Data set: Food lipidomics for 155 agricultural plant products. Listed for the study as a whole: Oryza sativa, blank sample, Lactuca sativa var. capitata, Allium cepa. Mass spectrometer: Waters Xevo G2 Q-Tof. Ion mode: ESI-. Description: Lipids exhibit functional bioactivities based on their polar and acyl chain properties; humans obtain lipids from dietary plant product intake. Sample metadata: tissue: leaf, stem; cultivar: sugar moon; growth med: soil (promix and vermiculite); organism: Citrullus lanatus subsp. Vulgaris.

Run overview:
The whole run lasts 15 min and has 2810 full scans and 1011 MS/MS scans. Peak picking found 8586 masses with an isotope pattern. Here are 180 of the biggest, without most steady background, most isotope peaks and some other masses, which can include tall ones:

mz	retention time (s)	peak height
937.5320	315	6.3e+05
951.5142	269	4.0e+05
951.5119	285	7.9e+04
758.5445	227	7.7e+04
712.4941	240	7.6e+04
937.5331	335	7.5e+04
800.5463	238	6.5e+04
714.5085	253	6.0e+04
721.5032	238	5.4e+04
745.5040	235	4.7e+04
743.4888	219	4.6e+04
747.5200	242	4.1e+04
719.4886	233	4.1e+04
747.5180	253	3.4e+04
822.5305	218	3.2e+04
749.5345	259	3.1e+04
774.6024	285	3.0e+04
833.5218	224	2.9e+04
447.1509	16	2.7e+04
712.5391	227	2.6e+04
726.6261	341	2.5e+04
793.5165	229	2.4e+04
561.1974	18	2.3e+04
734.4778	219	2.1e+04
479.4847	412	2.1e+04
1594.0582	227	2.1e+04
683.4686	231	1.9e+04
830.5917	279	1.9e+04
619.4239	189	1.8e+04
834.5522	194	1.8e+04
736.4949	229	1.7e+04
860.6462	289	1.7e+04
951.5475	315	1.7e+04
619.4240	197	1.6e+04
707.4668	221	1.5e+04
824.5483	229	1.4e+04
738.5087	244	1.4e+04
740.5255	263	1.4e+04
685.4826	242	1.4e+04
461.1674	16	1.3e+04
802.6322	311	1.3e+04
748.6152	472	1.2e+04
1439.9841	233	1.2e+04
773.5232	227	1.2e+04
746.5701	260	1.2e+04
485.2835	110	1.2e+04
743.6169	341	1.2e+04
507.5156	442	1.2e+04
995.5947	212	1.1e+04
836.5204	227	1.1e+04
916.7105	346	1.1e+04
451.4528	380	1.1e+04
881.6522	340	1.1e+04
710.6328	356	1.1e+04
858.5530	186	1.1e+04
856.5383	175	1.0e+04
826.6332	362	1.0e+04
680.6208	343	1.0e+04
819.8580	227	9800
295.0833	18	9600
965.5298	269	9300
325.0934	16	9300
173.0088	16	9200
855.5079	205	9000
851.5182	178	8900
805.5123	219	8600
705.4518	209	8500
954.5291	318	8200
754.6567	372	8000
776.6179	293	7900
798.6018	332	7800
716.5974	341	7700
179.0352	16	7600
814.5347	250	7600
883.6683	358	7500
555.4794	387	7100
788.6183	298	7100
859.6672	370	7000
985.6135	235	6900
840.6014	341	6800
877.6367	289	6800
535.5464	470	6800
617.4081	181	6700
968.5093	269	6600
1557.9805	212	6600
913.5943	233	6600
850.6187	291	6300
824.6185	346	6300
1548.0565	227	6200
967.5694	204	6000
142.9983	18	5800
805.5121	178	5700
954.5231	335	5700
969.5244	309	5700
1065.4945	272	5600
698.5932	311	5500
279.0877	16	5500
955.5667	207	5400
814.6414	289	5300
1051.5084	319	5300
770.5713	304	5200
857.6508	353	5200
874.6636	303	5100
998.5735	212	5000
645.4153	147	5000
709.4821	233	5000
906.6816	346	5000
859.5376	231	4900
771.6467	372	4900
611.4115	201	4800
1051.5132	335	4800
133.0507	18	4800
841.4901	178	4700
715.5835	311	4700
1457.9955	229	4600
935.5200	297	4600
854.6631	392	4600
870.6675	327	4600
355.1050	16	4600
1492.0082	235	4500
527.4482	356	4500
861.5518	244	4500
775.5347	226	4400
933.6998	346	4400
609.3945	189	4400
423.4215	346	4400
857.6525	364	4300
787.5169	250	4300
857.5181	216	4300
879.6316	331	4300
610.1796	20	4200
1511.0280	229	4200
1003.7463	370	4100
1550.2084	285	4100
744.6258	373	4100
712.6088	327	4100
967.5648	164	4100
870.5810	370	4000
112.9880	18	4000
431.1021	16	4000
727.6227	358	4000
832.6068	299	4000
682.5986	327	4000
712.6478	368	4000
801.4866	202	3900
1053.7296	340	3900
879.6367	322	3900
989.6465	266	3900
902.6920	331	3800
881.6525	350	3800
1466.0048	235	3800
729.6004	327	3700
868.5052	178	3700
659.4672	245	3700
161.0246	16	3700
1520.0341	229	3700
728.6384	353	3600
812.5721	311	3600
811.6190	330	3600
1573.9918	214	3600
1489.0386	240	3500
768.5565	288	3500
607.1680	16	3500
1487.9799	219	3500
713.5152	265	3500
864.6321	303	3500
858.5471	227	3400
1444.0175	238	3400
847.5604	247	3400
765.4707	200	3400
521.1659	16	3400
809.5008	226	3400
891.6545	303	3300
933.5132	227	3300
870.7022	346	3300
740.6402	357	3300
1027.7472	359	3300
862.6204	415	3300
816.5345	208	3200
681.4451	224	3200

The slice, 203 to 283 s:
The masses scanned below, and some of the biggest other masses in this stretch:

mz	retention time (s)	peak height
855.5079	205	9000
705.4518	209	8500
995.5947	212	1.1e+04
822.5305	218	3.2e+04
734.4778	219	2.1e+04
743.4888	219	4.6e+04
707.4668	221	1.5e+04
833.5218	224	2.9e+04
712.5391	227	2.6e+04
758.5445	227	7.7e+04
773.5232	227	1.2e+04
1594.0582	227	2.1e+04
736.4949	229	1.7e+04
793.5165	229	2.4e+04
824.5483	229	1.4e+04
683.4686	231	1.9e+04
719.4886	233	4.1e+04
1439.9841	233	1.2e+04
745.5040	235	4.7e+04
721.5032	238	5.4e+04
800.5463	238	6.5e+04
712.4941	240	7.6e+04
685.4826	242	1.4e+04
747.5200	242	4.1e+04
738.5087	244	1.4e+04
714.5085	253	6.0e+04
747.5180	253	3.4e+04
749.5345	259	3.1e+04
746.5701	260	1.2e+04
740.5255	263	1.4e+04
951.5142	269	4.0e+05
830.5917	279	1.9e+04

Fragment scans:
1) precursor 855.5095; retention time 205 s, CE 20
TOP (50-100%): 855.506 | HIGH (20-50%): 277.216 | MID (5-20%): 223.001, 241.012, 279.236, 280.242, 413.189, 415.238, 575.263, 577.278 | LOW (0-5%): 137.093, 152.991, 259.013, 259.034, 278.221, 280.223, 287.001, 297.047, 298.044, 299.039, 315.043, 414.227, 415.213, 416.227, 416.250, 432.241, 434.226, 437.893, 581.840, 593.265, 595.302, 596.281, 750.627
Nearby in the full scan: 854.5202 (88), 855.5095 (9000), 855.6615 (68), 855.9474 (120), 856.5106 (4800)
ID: Probably PI 36:5, C45H77O13P, as [M-H]-. This scan alone may not settle the call. (p = 0.77).
Annotated peaks: 223.001 = C6H8O7P-; 241.012 = C6H10O8P-; 277.216 = C18H29O2-; 315.043 = C16H12O5P-; 415.213 = C24H31O6-; 415.238 = C25H36O3P-; 575.263 = C27H44O11P-; 577.278 = C27H46O11P-; 855.506 = C45H76O13P- (precursor)

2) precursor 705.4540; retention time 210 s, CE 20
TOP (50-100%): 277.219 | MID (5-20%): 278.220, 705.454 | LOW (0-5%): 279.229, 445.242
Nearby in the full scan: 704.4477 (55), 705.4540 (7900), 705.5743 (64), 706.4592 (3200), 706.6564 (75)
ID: Ion formula C40H66O8P-; adduct and structure open. This scan alone may not settle the call.

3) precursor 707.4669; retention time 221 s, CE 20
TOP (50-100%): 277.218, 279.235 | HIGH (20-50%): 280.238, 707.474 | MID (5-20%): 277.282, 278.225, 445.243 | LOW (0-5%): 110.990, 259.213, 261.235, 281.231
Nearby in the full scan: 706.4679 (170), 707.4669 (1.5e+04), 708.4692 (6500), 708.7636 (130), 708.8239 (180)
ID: Ion formula C40H68O8P-; adduct and structure open. This scan alone may not settle the call.

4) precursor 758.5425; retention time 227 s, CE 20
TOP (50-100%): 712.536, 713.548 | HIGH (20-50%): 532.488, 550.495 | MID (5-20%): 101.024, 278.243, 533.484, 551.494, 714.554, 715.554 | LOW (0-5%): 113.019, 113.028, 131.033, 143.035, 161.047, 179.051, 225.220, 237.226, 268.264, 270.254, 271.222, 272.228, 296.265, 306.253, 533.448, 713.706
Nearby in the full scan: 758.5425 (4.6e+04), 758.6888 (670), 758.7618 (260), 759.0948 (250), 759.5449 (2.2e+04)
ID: Ion formula C41H76NO11-; adduct and structure open. This scan alone may not settle the call. (p = 0.94).
Annotated peaks: 101.024 = C4H5O3-; 532.488 = C38H62N-; 712.536 = C40H74NO9- (loss of CH2O2); 714.554 = C40H76NO9- (loss of CO2)

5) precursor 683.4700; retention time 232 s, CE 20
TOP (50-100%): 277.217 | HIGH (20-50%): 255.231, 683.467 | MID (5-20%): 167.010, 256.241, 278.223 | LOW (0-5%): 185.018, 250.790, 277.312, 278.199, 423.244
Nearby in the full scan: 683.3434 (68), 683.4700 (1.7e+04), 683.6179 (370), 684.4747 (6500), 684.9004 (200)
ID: C38H68O8P-; most likely C38H69O8P as [M-H]-. No structure assigned. This scan alone may not settle the call. (p = 0.91).
Ranked candidates for C38H69O8P [M-H]-: CCC=CCC=CCC=CCCCCCCCC(=O)OC(COC(=O)CCCCCCCCCCCCCCC)COP(=O)(O)OC: 25%; CCC=CCC=CCC=CCCCCCCCC(=O)OCC(COP(=O)(O)OC)OC(=O)CCCCCCCCCCCCCCC (in silico): 4%; not listed: 71%
Annotated peaks: 277.217 = C18H29O2-; 683.467 = C38H68O8P- (precursor)

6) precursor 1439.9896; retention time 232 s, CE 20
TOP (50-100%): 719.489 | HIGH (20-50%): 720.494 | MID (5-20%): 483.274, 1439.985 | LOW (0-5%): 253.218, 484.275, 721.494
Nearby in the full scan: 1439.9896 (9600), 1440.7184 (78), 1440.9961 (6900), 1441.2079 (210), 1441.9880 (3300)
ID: Ion formula probably C76H145O20P2-. This ion alone may not settle the call. Some main peaks are unassigned, so the spectrum may be mixed.

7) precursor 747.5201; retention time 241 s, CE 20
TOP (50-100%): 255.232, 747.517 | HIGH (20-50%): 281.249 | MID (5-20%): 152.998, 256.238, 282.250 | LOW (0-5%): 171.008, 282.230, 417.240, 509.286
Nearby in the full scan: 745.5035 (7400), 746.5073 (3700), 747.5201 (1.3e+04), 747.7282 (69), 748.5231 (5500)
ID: Ion formula probably C40H76O10P-.
Annotated peaks: 255.232 = C16H31O2-; 281.249 = C18H33O2-; 747.517 = C40H76O10P- (precursor)

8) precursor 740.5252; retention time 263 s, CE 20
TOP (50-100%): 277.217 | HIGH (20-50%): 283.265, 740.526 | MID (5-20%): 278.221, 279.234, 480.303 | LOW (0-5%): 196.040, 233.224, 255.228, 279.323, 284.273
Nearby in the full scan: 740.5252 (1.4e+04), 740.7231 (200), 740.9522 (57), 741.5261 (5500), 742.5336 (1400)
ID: A weak lead: PE 36:3, C41H76NO8P, [M-H]-. (p = 0.50).
Annotated peaks: 277.217 = C18H29O2-; 279.234 = C18H31O2-; 283.265 = C18H35O2-; 740.526 = C41H75NO8P- (precursor)

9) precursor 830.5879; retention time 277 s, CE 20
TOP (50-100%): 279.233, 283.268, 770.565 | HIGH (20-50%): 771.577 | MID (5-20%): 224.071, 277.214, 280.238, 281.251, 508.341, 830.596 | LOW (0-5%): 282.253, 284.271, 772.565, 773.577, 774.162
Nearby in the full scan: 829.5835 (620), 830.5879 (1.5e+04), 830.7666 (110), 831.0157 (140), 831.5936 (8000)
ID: C45H85NO10P-; most likely C44H84NO8P as [M+HCOO]-. No structure assigned. (p = 0.99).
Annotated peaks: 224.071 = C14H10NO2-; 279.233 = C18H31O2-; 508.341 = C25H51NO7P-; 770.565 = C43H81NO8P- (loss of C2H4O2); 771.577 = C43H82NO8P-•; 830.596 = C45H85NO10P- (precursor)

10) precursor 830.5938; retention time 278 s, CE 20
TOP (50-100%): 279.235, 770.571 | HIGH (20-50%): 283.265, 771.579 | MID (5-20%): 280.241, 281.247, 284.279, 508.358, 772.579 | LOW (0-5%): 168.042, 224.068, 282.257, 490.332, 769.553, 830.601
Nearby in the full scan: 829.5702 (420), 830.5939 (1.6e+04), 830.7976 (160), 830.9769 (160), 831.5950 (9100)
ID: [M+HCOO]- of PC 18:0_18:2, C44H84NO8P (rule-based lipid annotation). Double-bond positions are not determined.
Annotated peaks: 283.265 = C18H35O2-; 490.332 = C25H49NO6P-; 770.571 = C43H81NO8P- (loss of C2H4O2); 771.579 = C43H82NO8P-•

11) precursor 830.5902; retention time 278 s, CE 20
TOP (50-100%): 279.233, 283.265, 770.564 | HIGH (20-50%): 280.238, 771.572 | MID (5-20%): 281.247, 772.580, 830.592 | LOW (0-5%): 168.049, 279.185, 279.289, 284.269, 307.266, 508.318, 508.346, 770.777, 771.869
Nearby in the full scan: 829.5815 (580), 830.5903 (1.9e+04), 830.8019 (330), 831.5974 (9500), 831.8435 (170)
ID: Fragments are those of a phosphatidylcholine. Mass fits PC 18:0_18:2, C44H84NO8P, as [M+HCOO]-. Double-bond positions are not determined.
Annotated peaks: 279.233 = C18H31O2-; 281.247 = C18H33O2-; 283.265 = C18H35O2-; 830.592 = C45H85NO10P- (precursor)

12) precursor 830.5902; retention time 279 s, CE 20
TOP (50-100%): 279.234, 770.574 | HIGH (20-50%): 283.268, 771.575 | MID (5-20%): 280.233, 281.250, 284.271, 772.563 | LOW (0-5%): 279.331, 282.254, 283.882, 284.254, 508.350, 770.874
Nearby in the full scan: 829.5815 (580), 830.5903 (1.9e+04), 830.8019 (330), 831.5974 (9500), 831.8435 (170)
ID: C45H85NO10P-; most likely C44H84NO8P as [M+HCOO]-. No structure assigned. (p = 0.99).
Annotated peaks: 279.234 = C18H31O2-; 771.575 = C43H82NO8P-•

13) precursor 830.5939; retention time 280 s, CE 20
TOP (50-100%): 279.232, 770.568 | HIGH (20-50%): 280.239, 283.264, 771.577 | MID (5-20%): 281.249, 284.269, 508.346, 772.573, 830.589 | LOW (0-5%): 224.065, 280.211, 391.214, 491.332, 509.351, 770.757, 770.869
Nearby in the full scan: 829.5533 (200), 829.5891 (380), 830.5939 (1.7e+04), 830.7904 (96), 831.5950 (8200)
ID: Level 3: PC 18:0_18:2 | C44H84NO8P | [M+HCOO]-. Double-bond positions are not determined.
Annotated peaks: 279.232 = C18H31O2-; 280.211 = C13H30NO5-; 281.249 = C18H33O2-; 283.264 = C18H35O2-; 770.568 = C43H81NO8P- (loss of C2H4O2); 771.577 = C43H82NO8P-•; 830.589 = C45H85NO10P- (precursor)

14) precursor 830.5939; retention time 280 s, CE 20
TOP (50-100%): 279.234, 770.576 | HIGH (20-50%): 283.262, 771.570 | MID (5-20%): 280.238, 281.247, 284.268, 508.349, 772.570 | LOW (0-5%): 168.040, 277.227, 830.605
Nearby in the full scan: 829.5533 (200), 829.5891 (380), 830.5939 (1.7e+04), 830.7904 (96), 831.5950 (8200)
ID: PC 18:0_18:2, C44H84NO8P, [M+HCOO]-; phosphatidylcholine by its class-specific fragments.
Annotated peaks: 279.234 = C18H31O2-; 281.247 = C18H33O2-; 283.262 = C18H35O2-

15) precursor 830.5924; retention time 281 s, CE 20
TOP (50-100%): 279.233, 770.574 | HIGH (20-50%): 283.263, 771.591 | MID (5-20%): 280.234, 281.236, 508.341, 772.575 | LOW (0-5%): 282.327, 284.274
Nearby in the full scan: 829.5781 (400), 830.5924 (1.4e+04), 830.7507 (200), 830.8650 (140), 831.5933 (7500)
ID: Lipid: PC 18:0_18:2 (C44H84NO8P, [M+HCOO]-). Double-bond positions are not determined.
Annotated peaks: 279.233 = C18H31O2-; 283.263 = C18H35O2-; 508.341 = C25H51NO7P-; 771.591 = C44H84O8P- (loss of CHNO2)

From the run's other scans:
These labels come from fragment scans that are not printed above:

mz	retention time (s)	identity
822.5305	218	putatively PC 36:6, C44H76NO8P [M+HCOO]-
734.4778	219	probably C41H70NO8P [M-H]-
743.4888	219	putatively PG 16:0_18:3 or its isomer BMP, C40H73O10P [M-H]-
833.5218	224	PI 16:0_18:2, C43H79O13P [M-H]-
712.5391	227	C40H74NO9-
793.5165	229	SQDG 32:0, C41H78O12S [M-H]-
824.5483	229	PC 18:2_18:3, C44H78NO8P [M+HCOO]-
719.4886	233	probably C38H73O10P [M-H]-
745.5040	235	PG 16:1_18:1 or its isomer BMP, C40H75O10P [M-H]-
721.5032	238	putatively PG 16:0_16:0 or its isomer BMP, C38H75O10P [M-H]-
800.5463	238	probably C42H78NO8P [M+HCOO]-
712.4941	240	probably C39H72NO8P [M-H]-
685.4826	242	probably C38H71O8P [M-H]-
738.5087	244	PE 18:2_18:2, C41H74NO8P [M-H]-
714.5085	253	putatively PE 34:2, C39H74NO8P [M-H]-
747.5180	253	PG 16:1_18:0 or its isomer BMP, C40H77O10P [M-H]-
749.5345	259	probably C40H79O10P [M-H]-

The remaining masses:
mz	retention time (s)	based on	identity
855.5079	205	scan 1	likely PI 36:5, C45H77O13P [M-H]-
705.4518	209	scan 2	probably C40H66O8P-
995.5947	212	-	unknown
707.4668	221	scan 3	probably C40H68O8P-
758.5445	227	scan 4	probably C41H76NO11-
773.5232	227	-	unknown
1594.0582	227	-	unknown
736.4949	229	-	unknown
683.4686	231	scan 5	probably C38H69O8P [M-H]-
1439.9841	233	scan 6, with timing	probably [2M-H]- of the molecule that gives 719.4886 (C38H73O10P)
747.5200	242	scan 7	tentatively C40H76O10P-
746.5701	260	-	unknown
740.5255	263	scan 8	tentatively PE 36:3, C41H76NO8P [M-H]-
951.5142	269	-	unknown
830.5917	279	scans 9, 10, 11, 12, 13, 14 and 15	PC 18:0_18:2, C44H84NO8P [M+HCOO]-

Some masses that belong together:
- At 233 s, 2 masses probably come from one molecule, C38H73O10P: 719.4886 [M-H]- and 1439.9841 [2M-H]-.